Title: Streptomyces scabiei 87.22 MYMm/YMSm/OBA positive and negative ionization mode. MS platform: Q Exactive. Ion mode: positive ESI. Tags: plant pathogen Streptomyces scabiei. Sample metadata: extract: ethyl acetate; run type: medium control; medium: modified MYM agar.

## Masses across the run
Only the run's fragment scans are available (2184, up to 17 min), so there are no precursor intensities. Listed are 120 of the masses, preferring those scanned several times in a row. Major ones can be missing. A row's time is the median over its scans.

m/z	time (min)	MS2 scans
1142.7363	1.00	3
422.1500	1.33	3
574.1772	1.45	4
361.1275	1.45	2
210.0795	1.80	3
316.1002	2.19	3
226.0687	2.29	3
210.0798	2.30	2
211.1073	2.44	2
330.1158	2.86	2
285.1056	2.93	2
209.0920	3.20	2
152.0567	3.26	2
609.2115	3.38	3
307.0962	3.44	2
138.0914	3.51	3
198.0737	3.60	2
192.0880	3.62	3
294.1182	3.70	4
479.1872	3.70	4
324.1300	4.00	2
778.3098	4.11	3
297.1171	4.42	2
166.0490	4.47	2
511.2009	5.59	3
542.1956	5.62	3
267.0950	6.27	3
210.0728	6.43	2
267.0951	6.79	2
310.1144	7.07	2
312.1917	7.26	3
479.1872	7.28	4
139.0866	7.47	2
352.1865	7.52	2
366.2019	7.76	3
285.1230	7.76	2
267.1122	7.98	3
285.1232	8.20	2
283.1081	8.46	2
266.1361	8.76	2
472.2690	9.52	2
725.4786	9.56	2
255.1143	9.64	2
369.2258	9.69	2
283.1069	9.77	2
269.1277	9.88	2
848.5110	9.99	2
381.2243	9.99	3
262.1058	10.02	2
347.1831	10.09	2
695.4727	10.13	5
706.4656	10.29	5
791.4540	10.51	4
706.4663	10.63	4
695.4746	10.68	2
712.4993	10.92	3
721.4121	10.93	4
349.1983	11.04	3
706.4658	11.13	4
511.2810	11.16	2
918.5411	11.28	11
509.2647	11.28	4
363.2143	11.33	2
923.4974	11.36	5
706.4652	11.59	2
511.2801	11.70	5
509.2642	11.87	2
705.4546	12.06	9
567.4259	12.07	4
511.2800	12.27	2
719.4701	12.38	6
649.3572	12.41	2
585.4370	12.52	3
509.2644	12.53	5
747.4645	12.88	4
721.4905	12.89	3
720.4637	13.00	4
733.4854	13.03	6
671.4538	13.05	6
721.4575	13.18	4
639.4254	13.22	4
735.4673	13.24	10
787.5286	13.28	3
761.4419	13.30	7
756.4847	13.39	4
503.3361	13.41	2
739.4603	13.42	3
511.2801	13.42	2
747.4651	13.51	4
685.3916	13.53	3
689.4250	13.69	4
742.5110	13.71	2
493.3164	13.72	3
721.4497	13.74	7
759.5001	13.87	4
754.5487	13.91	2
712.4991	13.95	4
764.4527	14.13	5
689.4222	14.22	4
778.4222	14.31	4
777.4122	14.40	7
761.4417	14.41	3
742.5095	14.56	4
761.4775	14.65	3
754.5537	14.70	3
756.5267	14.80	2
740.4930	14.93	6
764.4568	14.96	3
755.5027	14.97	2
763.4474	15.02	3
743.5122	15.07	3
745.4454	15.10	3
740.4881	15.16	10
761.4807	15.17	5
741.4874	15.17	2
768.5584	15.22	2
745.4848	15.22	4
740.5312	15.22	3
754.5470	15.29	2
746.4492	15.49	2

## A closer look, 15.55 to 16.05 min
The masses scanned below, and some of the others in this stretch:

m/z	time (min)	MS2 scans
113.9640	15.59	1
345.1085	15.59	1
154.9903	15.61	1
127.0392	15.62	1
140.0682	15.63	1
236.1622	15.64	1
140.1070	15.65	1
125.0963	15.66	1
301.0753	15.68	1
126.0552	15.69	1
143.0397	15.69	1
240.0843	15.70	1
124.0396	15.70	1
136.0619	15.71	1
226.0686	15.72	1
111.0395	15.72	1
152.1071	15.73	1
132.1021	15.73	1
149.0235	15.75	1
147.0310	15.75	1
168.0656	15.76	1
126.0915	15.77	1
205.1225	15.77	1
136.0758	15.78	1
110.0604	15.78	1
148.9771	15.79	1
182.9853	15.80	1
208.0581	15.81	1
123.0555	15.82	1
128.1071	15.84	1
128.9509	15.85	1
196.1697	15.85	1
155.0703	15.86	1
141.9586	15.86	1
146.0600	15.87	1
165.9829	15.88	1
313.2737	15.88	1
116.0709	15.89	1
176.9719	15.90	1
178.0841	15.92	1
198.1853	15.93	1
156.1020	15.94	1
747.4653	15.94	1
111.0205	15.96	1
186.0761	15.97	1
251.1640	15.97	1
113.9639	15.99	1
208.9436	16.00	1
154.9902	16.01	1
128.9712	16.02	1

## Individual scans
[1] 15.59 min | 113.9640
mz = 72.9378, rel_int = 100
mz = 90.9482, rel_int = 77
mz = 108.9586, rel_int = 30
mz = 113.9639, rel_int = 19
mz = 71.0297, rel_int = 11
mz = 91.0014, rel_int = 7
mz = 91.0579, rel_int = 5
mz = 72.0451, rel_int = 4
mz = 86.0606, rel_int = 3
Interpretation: Likely iron adduct ion: FeC2H4NO+.

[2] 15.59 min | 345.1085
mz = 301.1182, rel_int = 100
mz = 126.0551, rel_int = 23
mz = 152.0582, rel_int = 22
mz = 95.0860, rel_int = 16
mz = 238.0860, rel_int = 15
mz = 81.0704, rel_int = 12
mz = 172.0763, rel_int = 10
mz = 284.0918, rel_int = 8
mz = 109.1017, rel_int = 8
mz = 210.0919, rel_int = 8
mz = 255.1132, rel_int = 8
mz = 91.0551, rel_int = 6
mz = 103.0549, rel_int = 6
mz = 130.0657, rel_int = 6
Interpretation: Losses from the precursor: CO2 to 301.1182. By mass alone: 130.0657 C9H8N+, 126.0551 C6H8NO2+, 109.1017 C8H13+, 103.0549 C8H7+, 95.0860 C7H11+, 81.0704 C6H9+. Tentative formulas, best first: C17H17N2O6+ 0.32.

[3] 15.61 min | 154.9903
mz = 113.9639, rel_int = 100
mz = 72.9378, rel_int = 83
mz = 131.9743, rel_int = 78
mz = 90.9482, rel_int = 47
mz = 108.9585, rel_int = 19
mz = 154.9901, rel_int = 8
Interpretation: Likely inorganic or metal-containing ion.

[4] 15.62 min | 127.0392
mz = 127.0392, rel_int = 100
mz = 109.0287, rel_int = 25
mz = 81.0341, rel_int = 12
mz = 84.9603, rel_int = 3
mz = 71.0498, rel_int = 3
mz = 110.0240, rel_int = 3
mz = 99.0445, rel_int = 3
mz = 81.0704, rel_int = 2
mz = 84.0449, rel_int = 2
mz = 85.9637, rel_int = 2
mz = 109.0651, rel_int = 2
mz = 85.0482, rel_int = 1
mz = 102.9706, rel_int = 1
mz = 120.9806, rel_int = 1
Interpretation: The ion is C6H7O3+. A better scan would help confirm this.
Assigned peaks:
  127.0392 = precursor
  109.0287 = C6H5O2+ (loss of H2O)
  99.0445 = C5H7O2+ (loss of CO)
  81.0341 = C5H5O+ (loss of CH2O2)
  71.0498 = C4H7O+ (loss of C2O2)

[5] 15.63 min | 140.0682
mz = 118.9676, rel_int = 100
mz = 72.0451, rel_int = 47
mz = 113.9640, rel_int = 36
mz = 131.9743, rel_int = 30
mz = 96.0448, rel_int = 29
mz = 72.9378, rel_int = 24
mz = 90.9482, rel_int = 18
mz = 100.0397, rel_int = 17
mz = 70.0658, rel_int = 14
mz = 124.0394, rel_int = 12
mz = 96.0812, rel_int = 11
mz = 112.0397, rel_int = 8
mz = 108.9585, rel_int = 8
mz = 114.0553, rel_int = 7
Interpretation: By mass alone: 96.0448 C5H6NO+.

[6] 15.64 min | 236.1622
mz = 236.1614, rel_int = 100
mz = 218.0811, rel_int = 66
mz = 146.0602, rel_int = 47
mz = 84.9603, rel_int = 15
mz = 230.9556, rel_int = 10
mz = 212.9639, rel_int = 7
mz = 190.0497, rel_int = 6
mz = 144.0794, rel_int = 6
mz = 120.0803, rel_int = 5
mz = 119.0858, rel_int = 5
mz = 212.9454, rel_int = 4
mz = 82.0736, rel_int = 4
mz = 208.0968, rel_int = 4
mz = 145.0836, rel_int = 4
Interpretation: Unknown.

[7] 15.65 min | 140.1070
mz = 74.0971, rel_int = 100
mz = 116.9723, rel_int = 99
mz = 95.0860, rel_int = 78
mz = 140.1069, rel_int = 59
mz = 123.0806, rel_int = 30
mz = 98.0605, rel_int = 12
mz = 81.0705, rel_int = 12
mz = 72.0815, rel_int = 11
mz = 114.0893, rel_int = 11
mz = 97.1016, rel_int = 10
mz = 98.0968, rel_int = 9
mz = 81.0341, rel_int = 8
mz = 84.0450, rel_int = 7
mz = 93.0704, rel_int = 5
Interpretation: The ion is C8H14NO+.
Assigned peaks:
  140.1069 = precursor
  123.0806 = C8H11O+ (loss of NH3)
  98.0968 = C6H12N+ (loss of C2H2O)
  98.0605 = C5H8NO+ (loss of C3H6)
  97.1016 = C7H13+ (loss of HNCO)
  95.0860 = C7H11+ (loss of CH3NO)
  93.0704 = C7H9+ (loss of CH5NO)
  84.0450 = C4H6NO+ (loss of C4H8)
  81.0705 = C6H9+ (loss of C2H5NO)
  81.0341 = C5H5O+ (loss of C3H9N)
  74.0971 = C4H12N+ (loss of C4H2O)
  72.0815 = C4H10N+ (loss of C4H4O)

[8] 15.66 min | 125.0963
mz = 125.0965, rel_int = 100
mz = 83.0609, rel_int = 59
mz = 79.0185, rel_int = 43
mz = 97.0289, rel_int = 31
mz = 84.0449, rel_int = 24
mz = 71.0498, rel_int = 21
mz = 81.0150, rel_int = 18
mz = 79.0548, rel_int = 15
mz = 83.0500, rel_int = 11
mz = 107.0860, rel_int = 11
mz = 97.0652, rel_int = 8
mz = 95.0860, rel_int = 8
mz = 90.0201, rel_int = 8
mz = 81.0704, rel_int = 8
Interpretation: Best ion formula, uncertain: C8H13O+. The call may need more than this one scan.

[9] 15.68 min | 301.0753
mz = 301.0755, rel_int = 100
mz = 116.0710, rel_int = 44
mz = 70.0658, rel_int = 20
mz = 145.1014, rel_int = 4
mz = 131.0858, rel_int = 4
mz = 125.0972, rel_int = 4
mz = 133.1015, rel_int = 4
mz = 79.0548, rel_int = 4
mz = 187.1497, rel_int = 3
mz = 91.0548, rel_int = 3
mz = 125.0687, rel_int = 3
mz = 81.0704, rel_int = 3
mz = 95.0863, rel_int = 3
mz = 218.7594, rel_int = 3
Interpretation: By mass alone: 145.1014 C11H13+, 133.1015 C10H13+, 131.0858 C10H11+, 91.0548 C7H7+, 81.0704 C6H9+, 79.0548 C6H7+.

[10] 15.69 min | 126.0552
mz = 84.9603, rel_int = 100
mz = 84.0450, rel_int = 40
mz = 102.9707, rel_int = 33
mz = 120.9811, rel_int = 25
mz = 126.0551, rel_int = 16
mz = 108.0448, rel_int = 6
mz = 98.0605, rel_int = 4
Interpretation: Ion C6H8NO2+, likely [M+H]+ of C6H7NO2; structure open. Much of the strong signal is not assigned to this ion.

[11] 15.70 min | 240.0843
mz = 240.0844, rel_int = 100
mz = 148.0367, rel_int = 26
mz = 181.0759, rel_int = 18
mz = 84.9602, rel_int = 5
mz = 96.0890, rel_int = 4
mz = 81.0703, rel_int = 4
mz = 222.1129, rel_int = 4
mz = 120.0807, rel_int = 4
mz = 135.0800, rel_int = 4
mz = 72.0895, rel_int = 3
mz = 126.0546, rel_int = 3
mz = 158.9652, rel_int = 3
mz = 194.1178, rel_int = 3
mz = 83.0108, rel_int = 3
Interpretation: By mass alone: 81.0703 C6H9+.

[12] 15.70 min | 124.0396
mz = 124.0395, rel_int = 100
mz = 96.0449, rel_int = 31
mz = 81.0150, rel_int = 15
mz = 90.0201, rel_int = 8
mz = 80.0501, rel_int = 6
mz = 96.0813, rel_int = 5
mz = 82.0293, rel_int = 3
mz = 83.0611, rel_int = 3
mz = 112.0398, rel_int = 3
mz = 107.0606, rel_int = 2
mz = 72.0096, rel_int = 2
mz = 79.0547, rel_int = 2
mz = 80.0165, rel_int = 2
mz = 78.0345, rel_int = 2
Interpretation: Ion C6H6NO2+, likely [M+H]+ of C6H5NO2; structure open. Likely class: Pyridines and derivatives.
Possible structures for C6H5NO2 [M+H]+ (probability):
  nicotinic acid, O=C(O)c1cccnc1 (18%)
  Isonicotinic acid, O=C(O)c1ccncc1 (6%)
  none of these (76%)
Assigned peaks:
  124.0395 = precursor
  96.0449 = C5H6NO+ (loss of CO)
  82.0293 = C4H4NO+ (loss of C2H2O)
  80.0501 = C5H6N+ (loss of CO2)
  78.0345 = C5H4N+ (loss of CH2O2)

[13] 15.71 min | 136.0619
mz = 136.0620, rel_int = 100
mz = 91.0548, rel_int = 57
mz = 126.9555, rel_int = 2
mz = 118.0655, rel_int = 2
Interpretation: The ion is C5H6N5+.

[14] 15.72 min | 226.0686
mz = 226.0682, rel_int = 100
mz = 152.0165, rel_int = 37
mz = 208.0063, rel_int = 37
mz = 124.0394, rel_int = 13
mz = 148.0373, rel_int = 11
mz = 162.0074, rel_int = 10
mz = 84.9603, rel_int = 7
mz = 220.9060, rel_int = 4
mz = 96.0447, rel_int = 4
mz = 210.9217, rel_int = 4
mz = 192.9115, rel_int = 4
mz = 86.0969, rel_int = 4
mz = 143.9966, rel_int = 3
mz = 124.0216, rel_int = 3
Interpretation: By mass alone: 96.0447 C5H6NO+, 86.0969 C5H12N+.

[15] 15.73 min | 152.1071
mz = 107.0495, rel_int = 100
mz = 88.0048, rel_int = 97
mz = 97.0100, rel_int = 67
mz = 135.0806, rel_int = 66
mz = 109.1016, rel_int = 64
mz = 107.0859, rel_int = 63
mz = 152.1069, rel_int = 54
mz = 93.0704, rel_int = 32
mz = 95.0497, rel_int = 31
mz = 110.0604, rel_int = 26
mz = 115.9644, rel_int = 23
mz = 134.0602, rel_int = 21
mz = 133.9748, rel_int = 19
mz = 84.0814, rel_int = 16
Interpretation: The ion is C9H14NO+.
Assigned peaks:
  152.1069 = precursor
  135.0806 = C9H11O+ (loss of NH3)
  110.0604 = C6H8NO+ (loss of C3H6)
  109.1016 = C8H13+ (loss of HNCO)
  107.0859 = C8H11+ (loss of CH3NO)
  107.0495 = C7H7O+ (loss of C2H7N)
  95.0497 = C6H7O+ (loss of C3H7N)
  93.0704 = C7H9+ (loss of C2H5NO)
  84.0814 = C5H10N+ (loss of C4H4O)

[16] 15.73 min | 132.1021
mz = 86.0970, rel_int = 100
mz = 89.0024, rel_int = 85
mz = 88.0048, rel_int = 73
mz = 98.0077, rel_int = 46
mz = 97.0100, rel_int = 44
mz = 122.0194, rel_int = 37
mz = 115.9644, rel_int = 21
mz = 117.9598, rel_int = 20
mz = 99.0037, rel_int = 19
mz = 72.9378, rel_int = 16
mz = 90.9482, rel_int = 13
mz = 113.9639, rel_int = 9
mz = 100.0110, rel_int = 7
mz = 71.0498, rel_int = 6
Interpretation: [M+H]+ of C6H13NO2; a weak lead is Leucine, CC(C)CC(N)C(=O)O or something close to it. Much of the strong signal is not assigned to this ion.

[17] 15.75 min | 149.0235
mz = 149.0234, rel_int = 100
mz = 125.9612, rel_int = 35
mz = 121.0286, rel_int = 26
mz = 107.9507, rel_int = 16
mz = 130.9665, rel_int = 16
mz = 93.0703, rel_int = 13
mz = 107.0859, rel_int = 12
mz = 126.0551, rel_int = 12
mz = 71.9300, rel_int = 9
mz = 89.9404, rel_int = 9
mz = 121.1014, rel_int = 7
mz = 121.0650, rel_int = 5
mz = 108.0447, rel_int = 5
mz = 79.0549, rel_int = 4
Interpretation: Likely inorganic or metal-containing ion.

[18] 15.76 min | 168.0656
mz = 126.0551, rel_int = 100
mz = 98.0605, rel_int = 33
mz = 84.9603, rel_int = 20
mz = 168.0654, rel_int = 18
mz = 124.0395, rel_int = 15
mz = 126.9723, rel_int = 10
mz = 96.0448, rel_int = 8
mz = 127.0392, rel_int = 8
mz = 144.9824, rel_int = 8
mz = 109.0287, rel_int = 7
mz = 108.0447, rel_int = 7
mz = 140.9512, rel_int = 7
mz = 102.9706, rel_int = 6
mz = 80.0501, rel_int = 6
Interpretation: The ion is C8H10NO3+.
Assigned peaks:
  168.0654 = precursor
  127.0392 = C6H7O3+ (loss of C2H3N)
  126.0551 = C6H8NO2+ (loss of C2H2O)
  124.0395 = C6H6NO2+ (loss of C2H4O)
  109.0287 = C6H5O2+ (loss of C2H5NO)
  108.0447 = C6H6NO+ (loss of C2H4O2)
  98.0605 = C5H8NO+ (loss of C3H2O2)
  96.0448 = C5H6NO+ (loss of C3H4O2)
  80.0501 = C5H6N+ (loss of C3H4O3)

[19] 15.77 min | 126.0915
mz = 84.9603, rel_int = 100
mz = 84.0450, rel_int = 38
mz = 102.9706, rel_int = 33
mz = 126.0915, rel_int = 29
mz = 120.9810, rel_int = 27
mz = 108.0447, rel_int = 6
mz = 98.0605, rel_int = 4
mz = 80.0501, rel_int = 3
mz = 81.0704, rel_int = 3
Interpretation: Best ion formula, uncertain: C7H12NO+. The call may need more than this one scan. Much of the strong signal is not assigned to this ion.

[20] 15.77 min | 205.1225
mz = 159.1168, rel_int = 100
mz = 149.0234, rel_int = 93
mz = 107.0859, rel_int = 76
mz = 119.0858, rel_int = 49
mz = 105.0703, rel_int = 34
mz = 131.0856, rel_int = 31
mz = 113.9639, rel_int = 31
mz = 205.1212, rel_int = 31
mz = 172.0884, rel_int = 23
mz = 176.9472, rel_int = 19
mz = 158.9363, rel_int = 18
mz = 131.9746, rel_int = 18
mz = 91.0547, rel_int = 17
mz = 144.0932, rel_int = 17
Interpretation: Losses from the precursor: CH2O2 to 159.1168. By mass alone: 159.1168 C12H15+, 131.0856 C10H11+, 119.0858 C9H11+, 107.0859 C8H11+, 105.0703 C8H9+, 91.0547 C7H7+. Often a marker: 91.0547 (benzyl or tropylium); isomers are possible.

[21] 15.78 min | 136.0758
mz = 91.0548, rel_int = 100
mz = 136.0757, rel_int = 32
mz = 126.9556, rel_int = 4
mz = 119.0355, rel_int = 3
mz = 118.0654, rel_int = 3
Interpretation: The ion is C8H10NO+.
Assigned peaks:
  136.0757 = precursor
  91.0548 = C7H7+ (loss of CH3NO)

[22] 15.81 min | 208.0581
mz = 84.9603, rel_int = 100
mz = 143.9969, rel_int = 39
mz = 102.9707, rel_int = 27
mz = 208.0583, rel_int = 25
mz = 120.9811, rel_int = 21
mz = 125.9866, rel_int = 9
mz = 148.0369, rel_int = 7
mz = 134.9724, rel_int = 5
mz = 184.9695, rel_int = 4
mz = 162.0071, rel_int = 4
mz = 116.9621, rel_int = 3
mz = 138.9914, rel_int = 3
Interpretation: The ion is C8H11NNaO4+. This ion alone may not settle the call. Much of the strong signal is not assigned to this ion.

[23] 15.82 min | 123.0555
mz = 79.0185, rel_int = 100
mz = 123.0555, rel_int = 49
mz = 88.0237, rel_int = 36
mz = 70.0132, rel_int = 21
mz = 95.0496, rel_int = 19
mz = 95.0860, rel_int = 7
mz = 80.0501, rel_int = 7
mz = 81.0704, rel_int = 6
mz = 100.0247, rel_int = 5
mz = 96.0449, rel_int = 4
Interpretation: [M+H]+ of C6H6N2O, probably Nicotinamide, NC(=O)c1cccnc1. Likely class: Pyridines and derivatives.
Possible structures for C6H6N2O [M+H]+ (probability):
  Nicotinamide, NC(=O)c1cccnc1 (71%)
  none of these (29%)
Assigned peaks:
  123.0555 = precursor
  80.0501 = C5H6N+ (loss of HNCO)
  79.0185 = C5H3O+ (loss of CH4N2)

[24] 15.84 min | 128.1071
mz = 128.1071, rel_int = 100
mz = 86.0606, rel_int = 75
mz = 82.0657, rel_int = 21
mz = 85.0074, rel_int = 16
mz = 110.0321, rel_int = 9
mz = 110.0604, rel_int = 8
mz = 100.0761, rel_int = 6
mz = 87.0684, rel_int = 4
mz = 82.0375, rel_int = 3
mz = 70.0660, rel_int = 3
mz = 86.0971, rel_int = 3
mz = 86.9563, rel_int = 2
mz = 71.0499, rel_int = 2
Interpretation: The ion is C7H14NO+.
Assigned peaks:
  128.1071 = precursor
  100.0761 = C5H10NO+ (loss of C2H4)
  86.0606 = C4H8NO+ (loss of C3H6)
  82.0657 = C5H8N+ (loss of C2H6O)

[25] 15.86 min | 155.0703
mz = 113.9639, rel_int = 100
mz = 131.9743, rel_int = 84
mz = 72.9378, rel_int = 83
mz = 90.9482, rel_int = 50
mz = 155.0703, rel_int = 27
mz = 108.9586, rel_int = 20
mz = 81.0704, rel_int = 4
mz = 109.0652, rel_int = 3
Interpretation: The ion is C8H11O3+. Much of the strong signal is not assigned to this ion.

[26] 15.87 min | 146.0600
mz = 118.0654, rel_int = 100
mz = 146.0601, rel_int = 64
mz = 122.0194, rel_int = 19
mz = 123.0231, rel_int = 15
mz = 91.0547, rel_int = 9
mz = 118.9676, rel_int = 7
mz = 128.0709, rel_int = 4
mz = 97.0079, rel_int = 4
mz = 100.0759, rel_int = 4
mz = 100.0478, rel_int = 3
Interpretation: The ion is C9H8NO+. Likely class: Indoles and derivatives.
Assigned peaks:
  146.0601 = precursor
  118.0654 = C8H8N+ (loss of CO)
  91.0547 = C7H7+ (loss of C2HNO)

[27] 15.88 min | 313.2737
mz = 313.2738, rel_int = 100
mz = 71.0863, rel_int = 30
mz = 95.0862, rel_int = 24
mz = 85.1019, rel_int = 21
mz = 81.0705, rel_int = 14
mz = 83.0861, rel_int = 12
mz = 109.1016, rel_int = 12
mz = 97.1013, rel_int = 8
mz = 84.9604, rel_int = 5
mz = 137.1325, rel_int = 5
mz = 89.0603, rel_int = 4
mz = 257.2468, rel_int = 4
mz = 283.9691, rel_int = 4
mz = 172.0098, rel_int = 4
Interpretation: Likely the lipid MG 16:0 (C19H38O4, [M+H-H2O]+).
Assigned peaks:
  313.2738 = precursor
  137.1325 = C10H17+ (loss of C9H20O3)
  109.1016 = C8H13+
  97.1013 = C7H13+
  95.0862 = C7H11+
  85.1019 = C6H13+
  83.0861 = C6H11+
  81.0705 = C6H9+
  71.0863 = C5H11+

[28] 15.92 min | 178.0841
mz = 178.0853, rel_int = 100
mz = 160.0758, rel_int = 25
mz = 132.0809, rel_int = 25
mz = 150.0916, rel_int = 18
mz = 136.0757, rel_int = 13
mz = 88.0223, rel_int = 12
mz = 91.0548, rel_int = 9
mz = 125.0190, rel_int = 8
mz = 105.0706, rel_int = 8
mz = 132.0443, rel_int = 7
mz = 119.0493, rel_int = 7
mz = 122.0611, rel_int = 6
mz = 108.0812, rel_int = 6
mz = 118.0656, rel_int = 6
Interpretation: The ion is C8H13NNaO2+. This ion alone may not settle the call.

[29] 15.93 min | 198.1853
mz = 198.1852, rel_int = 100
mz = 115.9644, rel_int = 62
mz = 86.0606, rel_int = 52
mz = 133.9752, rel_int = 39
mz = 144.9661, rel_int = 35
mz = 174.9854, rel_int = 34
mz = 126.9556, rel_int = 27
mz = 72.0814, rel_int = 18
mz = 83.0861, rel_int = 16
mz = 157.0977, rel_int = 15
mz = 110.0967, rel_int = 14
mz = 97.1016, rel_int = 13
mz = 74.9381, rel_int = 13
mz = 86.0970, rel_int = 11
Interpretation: Ion C12H24NO+, likely [M+H]+ of C12H23NO; structure open.

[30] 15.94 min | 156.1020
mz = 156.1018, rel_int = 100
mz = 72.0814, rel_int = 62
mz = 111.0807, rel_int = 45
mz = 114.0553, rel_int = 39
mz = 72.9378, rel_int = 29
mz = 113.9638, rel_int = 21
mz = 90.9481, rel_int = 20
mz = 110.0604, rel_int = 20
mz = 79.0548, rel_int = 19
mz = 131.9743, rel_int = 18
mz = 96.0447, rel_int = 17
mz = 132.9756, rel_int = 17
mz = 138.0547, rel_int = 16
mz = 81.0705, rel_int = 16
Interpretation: The ion is C8H14NO2+.
Assigned peaks:
  156.1018 = precursor
  114.0553 = C5H8NO2+ (loss of C3H6)
  111.0807 = C7H11O+ (loss of CH3NO)
  110.0604 = C6H8NO+ (loss of C2H6O)
  96.0447 = C5H6NO+ (loss of C3H8O)
  81.0705 = C6H9+ (loss of C2H5NO2)
  79.0548 = C6H7+ (loss of C2H7NO2)
  72.0814 = C4H10N+ (loss of C4H4O2)

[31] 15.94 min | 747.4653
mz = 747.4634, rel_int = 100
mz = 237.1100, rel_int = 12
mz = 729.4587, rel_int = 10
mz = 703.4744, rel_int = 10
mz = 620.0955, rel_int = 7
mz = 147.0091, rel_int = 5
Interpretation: [M+Na]+ of C40H68O11; probably Nigericin, COC1CC(CC2CCC(C)C(C(C)C(=O)O)O2)OC2(OC(C)(C3CCC(C)(C4OC(C5OC(O)(CO)C(C)CC5C)CC4C)O3)CC2C)C1C or a near isomer.

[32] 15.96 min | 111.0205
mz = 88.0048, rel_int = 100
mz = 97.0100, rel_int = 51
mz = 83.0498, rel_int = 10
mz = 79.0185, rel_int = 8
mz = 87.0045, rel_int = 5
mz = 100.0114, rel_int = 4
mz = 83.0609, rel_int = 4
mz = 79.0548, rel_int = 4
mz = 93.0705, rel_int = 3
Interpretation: Unknown.

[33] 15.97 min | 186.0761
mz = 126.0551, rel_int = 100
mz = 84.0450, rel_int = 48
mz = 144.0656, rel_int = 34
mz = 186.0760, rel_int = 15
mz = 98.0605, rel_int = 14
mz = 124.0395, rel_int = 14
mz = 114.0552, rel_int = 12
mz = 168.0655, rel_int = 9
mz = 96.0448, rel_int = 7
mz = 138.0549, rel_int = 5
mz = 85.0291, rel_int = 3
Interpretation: The ion is C8H12NO4+.
Assigned peaks:
  186.0760 = precursor
  168.0655 = C8H10NO3+ (loss of H2O)
  144.0656 = C6H10NO3+ (loss of C2H2O)
  138.0549 = C7H8NO2+ (loss of CH4O2)
  126.0551 = C6H8NO2+ (loss of C2H4O2)
  124.0395 = C6H6NO2+ (loss of C2H6O2)
  114.0552 = C5H8NO2+ (loss of C3H4O2)
  98.0605 = C5H8NO+ (loss of C3H4O3)
  96.0448 = C5H6NO+ (loss of C3H6O3)
  84.0450 = C4H6NO+ (loss of C4H6O3)

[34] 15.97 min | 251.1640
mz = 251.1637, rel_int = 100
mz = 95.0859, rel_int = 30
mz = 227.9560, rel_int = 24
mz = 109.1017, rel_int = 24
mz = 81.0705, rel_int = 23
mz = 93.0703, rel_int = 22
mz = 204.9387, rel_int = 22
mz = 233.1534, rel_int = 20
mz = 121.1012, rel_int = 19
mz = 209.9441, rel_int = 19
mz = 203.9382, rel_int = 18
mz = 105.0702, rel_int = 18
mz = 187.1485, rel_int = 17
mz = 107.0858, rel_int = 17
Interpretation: Ion C15H23O3+, likely [M+H]+ of C15H22O3; structure open.
Assigned peaks:
  251.1637 = precursor
  233.1534 = C15H21O2+ (loss of H2O)
  187.1485 = C14H19+ (loss of CH2O2 + H2O)
  121.1012 = C9H13+ (loss of C6H10O3)
  109.1017 = C8H13+ (loss of C7H10O3)
  107.0858 = C8H11+ (loss of C7H12O3)
  105.0702 = C8H9+ (loss of C7H14O3)
  95.0859 = C7H11+ (loss of C8H12O3)
  93.0703 = C7H9+ (loss of C8H14O3)
  81.0705 = C6H9+ (loss of C9H14O3)

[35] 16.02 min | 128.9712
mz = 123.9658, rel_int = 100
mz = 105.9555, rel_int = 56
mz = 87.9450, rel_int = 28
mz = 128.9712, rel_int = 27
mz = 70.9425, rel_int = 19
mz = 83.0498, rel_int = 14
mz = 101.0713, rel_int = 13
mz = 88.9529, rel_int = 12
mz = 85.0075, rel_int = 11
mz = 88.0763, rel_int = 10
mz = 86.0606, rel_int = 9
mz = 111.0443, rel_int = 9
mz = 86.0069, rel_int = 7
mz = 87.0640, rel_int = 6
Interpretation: Not annotated.

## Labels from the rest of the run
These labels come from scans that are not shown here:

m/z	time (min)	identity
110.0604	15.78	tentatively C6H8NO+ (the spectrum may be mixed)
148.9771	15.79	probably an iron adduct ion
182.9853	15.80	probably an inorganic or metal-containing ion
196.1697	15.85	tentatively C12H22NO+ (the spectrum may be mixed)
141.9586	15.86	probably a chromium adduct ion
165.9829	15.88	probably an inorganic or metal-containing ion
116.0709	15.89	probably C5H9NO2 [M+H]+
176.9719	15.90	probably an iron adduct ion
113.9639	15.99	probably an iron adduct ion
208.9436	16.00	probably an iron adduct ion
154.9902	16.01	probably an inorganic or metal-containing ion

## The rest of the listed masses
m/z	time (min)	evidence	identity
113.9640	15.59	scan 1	probably an iron adduct ion
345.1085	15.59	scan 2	unknown
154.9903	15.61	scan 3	probably an inorganic or metal-containing ion
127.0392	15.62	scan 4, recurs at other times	probably C6H7O3+ (perhaps background, or a peak's tail)
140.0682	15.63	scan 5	unknown
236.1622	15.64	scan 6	unknown
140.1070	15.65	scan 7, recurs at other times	C8H14NO+ (perhaps background, or a peak's tail)
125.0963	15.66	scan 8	tentatively C8H13O+
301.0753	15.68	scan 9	unknown
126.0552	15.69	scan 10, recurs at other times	probably C6H7NO2 [M+H]+ (the spectrum may be mixed) (perhaps background, or a peak's tail)
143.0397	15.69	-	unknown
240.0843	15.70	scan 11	unknown
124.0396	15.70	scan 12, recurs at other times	probably C6H5NO2 [M+H]+ (perhaps background, or a peak's tail)
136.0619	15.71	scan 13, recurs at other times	probably C5H6N5+ (perhaps background, or a peak's tail)
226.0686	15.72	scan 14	unknown
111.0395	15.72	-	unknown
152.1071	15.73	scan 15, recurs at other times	C9H14NO+ (perhaps background, or a peak's tail)
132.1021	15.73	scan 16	tentatively Leucine or an isomer, C6H13NO2 [M+H]+ (the spectrum may be mixed)
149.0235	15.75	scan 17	probably an inorganic or metal-containing ion
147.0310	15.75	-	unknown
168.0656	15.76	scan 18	C8H10NO3+
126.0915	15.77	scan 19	tentatively C7H12NO+ (the spectrum may be mixed)
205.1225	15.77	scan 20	unknown
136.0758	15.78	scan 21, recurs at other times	C8H10NO+ (perhaps background, or a peak's tail)
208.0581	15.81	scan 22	probably C8H11NNaO4+ (the spectrum may be mixed)
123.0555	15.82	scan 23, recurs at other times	likely Nicotinamide, C6H6N2O [M+H]+ (perhaps background, or a peak's tail)
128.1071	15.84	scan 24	C7H14NO+
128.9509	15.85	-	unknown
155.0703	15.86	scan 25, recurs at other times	probably C8H11O3+ (the spectrum may be mixed) (perhaps background, or a peak's tail)
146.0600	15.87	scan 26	C9H8NO+
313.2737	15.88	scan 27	likely MG 16:0, C19H38O4 [M+H-H2O]+
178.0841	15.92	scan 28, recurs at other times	probably C8H13NNaO2+ (perhaps background, or a peak's tail)
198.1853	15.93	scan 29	probably C12H23NO [M+H]+
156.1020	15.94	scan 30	C8H14NO2+
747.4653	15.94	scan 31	likely Nigericin or an isomer, C40H68O11 [M+Na]+
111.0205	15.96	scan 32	unknown
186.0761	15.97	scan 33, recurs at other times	C8H12NO4+ (perhaps background, or a peak's tail)
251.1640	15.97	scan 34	probably C15H22O3 [M+H]+
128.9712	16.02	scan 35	unknown